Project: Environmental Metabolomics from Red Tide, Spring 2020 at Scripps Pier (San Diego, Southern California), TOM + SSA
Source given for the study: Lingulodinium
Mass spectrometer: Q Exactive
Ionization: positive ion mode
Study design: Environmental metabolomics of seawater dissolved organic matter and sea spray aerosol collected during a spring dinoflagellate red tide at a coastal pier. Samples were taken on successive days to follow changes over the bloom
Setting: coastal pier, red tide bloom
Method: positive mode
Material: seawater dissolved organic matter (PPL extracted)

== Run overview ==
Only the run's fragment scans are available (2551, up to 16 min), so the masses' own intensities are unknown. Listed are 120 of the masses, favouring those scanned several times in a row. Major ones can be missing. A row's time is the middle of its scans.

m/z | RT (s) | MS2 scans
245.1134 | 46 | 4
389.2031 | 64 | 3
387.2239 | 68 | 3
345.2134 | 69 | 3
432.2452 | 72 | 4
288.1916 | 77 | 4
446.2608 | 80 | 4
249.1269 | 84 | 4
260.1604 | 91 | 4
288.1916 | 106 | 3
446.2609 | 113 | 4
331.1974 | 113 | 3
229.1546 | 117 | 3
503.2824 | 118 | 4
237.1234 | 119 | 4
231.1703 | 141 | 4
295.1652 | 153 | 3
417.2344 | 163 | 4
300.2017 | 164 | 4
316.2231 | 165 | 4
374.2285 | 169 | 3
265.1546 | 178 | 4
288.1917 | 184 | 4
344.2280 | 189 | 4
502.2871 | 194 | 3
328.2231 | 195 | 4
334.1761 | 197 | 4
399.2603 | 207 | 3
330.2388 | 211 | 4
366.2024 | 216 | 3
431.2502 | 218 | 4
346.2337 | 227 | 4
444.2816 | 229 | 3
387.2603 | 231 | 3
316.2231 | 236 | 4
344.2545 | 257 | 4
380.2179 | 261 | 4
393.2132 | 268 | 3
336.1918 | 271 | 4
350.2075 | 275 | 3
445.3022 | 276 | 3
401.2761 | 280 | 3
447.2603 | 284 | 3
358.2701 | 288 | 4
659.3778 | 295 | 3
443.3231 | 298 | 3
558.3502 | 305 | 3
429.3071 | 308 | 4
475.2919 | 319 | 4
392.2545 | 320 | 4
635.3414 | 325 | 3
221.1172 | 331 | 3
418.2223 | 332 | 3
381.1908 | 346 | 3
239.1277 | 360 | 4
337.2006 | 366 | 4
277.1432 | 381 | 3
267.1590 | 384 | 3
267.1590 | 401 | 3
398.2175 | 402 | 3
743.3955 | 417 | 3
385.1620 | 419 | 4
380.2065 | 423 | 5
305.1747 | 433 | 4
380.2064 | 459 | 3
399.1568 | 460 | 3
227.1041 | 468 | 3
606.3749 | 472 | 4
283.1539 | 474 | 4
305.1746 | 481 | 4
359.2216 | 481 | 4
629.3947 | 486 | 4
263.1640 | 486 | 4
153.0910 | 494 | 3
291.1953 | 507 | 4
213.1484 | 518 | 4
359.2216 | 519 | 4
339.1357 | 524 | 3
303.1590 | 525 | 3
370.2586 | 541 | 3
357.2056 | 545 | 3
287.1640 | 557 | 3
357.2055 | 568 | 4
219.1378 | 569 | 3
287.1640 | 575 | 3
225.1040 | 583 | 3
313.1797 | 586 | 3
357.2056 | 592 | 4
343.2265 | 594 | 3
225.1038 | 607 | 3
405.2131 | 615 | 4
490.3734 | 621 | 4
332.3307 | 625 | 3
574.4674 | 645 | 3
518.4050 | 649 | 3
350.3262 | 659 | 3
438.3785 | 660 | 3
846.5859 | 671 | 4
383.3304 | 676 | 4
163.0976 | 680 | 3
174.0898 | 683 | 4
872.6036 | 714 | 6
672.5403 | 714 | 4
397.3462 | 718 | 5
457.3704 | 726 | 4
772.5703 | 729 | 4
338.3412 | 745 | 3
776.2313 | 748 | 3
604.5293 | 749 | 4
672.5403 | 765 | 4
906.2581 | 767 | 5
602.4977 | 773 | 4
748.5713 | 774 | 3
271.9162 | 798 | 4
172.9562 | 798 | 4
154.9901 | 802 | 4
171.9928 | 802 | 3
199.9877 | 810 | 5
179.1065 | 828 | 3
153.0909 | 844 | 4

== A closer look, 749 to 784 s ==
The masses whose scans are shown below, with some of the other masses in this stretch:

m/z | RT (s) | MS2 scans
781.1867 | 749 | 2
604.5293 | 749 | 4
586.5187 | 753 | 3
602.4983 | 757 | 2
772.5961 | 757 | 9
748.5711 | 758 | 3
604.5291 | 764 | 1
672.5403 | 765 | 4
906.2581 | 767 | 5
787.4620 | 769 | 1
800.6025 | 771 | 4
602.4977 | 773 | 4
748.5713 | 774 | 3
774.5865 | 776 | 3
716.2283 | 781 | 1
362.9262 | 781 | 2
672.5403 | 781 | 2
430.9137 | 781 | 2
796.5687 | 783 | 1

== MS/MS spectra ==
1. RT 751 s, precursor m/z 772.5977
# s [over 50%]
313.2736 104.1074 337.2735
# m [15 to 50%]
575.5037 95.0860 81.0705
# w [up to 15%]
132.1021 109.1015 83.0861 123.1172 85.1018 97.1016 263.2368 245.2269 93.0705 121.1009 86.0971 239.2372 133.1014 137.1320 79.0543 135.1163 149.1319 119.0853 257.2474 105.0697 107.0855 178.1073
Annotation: By mass alone: 132.1021 C6H14NO2+, 123.1172 C9H15+, 109.1015 C8H13+, 104.1074 C5H14NO+, 97.1016 C7H13+, 95.0860 C7H11+, 85.1018 C6H13+, 83.0861 C6H11+, 81.0705 C6H9+.

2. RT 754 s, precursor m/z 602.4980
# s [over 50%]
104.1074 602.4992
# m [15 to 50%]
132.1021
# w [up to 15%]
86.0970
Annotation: Best ion formula, uncertain: C34H68NO7+. (p = 0.67).
Possible structures for C34H67NO7 [M+H]+ (probability):
CCCCCCCCCCCCCCCCCCCCCCCC(=O)OCC(O)COC(OCC[N+](C)(C)C)C(=O)[O-] 45%
other 55%
Peak formulas, by exact mass:
104.1074 C5H14NO+
132.1021 C6H14NO2+
602.4992 precursor

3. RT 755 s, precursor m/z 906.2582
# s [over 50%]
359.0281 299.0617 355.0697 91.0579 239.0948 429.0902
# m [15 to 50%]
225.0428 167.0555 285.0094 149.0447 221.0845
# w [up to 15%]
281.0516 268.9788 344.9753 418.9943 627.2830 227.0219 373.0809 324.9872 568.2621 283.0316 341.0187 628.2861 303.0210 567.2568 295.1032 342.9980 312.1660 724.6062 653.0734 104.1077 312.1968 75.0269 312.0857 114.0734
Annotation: By mass alone: 149.0447 C5H9O5+, 104.1077 C5H14NO+.

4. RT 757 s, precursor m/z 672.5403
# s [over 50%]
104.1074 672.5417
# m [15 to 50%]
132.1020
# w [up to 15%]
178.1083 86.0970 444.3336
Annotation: Likely formula C38H73NO8 ([M+H]+, ion C38H74NO8+). (p = 0.99). Class: Glycerolipids.
Peak formulas, by exact mass:
86.0970 C5H12N+
104.1074 C5H14NO+
132.1020 C6H14NO2+
178.1083 C7H16NO4+
672.5417 precursor

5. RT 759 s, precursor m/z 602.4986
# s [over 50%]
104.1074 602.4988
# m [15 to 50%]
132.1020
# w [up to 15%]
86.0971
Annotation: Best ion formula, uncertain: C34H68NO7+. (p = 0.67).
Possible structures for C34H67NO7 [M+H]+ (probability):
CCCCCCCCCCCCCCCCCCCCCCCC(=O)OCC(O)COC(OCC[N+](C)(C)C)C(=O)[O-] 45%
other 55%
Peak formulas, by exact mass:
86.0971 C5H12N+
104.1074 C5H14NO+
132.1020 C6H14NO2+
602.4988 precursor

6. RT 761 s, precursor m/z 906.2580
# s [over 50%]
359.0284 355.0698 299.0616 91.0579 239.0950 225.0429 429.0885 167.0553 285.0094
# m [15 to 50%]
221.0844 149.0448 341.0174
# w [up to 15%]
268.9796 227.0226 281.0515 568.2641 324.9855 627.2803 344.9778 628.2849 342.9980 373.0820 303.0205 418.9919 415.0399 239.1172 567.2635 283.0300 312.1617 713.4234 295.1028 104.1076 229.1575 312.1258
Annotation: By mass alone: 149.0448 C5H9O5+, 104.1076 C5H14NO+.

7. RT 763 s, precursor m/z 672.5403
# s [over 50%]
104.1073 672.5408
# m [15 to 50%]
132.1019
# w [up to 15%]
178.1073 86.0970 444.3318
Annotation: Likely formula C38H73NO8 ([M+H]+, ion C38H74NO8+). (p = 0.99).
Peak formulas, by exact mass:
86.0970 C5H12N+
104.1073 C5H14NO+
132.1019 C6H14NO2+
178.1073 C7H16NO4+
672.5408 precursor

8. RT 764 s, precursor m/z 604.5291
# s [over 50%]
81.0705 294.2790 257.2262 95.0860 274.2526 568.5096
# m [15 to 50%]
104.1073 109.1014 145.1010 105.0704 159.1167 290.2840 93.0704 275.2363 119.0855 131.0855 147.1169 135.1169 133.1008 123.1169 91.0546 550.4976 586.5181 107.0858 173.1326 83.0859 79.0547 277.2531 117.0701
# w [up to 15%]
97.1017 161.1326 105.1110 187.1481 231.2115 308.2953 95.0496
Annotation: A weak lead: Cer 38:4;O3, C38H69NO4, [M+H]+. (p = 0.66).
Peak formulas, by exact mass:
79.0547 C6H7+
81.0705 C6H9+
83.0859 C6H11+
91.0546 C7H7+
93.0704 C7H9+
95.0496 C6H7O+
95.0860 C7H11+
97.1017 C7H13+
104.1073 C5H14NO+
105.0704 C8H9+
107.0858 C8H11+
109.1014 C8H13+
117.0701 C9H9+
119.0855 C9H11+
123.1169 C9H15+
131.0855 C10H11+
133.1008 C10H13+
135.1169 C10H15+
145.1010 C11H13+
147.1169 C11H15+
159.1167 C12H15+
161.1326 C12H17+
173.1326 C13H17+
187.1481 C14H19+
231.2115 C17H27+
257.2262 C19H29+
274.2526 C19H32N+
275.2363 C19H31O+
277.2531 C19H33O+
290.2840 C20H36N+
294.2790 C19H36NO+
308.2953 C20H38NO+
550.4976 C38H64NO+
568.5096 C38H66NO2+
586.5181 C38H68NO3+

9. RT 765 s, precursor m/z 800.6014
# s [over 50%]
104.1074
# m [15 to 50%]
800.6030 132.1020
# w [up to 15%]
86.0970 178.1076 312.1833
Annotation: Best ion formula, uncertain: C48H82NO8+.
Peak formulas, by exact mass:
104.1074 C5H14NO+
132.1020 C6H14NO2+
800.6030 precursor

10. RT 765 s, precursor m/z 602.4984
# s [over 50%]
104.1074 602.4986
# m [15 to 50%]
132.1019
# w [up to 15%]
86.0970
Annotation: Best ion formula, uncertain: C34H68NO7+. (p = 0.67).
Possible structures for C34H67NO7 [M+H]+ (probability):
CCCCCCCCCCCCCCCCCCCCCCCC(=O)OCC(O)COC(OCC[N+](C)(C)C)C(=O)[O-] 45%
other 55%
Peak formulas, by exact mass:
104.1074 C5H14NO+
132.1019 C6H14NO2+
602.4986 precursor

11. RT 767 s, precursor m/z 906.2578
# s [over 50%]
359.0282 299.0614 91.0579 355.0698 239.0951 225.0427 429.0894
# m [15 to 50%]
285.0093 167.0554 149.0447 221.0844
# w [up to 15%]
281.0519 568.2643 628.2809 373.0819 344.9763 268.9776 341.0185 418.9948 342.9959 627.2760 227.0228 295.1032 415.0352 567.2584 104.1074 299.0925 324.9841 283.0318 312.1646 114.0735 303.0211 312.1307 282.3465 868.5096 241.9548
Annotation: By mass alone: 149.0447 C5H9O5+, 104.1074 C5H14NO+.

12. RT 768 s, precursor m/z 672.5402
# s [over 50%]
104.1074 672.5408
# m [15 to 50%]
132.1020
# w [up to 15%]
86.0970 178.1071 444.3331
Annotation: Likely formula C38H73NO8 ([M+H]+, ion C38H74NO8+). (p = 0.99). Class: Glycerolipids.
Peak formulas, by exact mass:
86.0970 C5H12N+
104.1074 C5H14NO+
132.1020 C6H14NO2+
178.1071 C7H16NO4+
672.5408 precursor

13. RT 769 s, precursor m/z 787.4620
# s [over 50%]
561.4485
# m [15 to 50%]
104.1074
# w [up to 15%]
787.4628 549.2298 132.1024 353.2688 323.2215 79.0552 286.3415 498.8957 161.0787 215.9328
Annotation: By mass alone: 132.1024 C6H14NO2+, 104.1074 C5H14NO+.

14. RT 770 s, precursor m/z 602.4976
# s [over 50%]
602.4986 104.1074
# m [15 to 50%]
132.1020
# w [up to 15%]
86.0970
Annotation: Best ion formula, uncertain: C34H68NO7+. (p = 0.67).
Possible structures for C34H67NO7 [M+H]+ (probability):
CCCCCCCCCCCCCCCCCCCCCCCC(=O)OCC(O)COC(OCC[N+](C)(C)C)C(=O)[O-] 45%
other 55%
Peak formulas, by exact mass:
104.1074 C5H14NO+
132.1020 C6H14NO2+
602.4986 precursor

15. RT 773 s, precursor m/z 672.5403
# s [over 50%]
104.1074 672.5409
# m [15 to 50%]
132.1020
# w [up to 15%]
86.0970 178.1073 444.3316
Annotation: Likely formula C38H73NO8 ([M+H]+, ion C38H74NO8+). (p = 0.99). Class: Glycerolipids.
Peak formulas, by exact mass:
86.0970 C5H12N+
104.1074 C5H14NO+
132.1020 C6H14NO2+
178.1073 C7H16NO4+
672.5409 precursor

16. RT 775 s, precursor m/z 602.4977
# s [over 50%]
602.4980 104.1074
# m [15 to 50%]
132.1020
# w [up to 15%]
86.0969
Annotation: Best ion formula, uncertain: C34H68NO7+. (p = 0.67).
Possible structures for C34H67NO7 [M+H]+ (probability):
CCCCCCCCCCCCCCCCCCCCCCCC(=O)OCC(O)COC(OCC[N+](C)(C)C)C(=O)[O-] 45%
other 55%
Peak formulas, by exact mass:
104.1074 C5H14NO+
132.1020 C6H14NO2+
602.4980 precursor

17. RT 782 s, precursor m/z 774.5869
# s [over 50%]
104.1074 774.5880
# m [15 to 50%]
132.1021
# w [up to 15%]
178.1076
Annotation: Best ion formula, uncertain: C46H80NO8+.
Peak formulas, by exact mass:
104.1074 C5H14NO+
132.1021 C6H14NO2+
774.5880 precursor

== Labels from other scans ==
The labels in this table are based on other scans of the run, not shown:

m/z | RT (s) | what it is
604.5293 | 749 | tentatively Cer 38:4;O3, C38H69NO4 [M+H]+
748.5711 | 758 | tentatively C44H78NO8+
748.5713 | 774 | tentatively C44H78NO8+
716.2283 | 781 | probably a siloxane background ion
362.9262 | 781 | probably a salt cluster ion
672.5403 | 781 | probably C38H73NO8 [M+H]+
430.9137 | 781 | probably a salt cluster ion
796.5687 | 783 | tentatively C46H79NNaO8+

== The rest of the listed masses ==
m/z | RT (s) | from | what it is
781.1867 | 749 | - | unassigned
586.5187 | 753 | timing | probably [M+H-H2O]+ of the molecule that gives 604.5293 (tentatively Cer 38:4;O3)
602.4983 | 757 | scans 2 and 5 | tentatively C34H68NO7+
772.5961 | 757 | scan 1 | unassigned
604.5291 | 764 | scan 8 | tentatively Cer 38:4;O3, C38H69NO4 [M+H]+
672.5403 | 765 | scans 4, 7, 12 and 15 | probably C38H73NO8 [M+H]+
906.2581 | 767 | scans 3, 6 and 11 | unassigned
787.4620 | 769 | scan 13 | unassigned
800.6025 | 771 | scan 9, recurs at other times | tentatively C48H82NO8+ (perhaps background, or a peak's tail)
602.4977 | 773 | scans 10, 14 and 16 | tentatively C34H68NO7+
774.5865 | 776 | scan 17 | tentatively C46H80NO8+

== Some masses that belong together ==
- At 749 s, 2 masses probably come from one molecule, tentatively Cer 38:4;O3 (C38H69NO4): 604.5293 [M+H]+ and 586.5187 [M+H-H2O]+.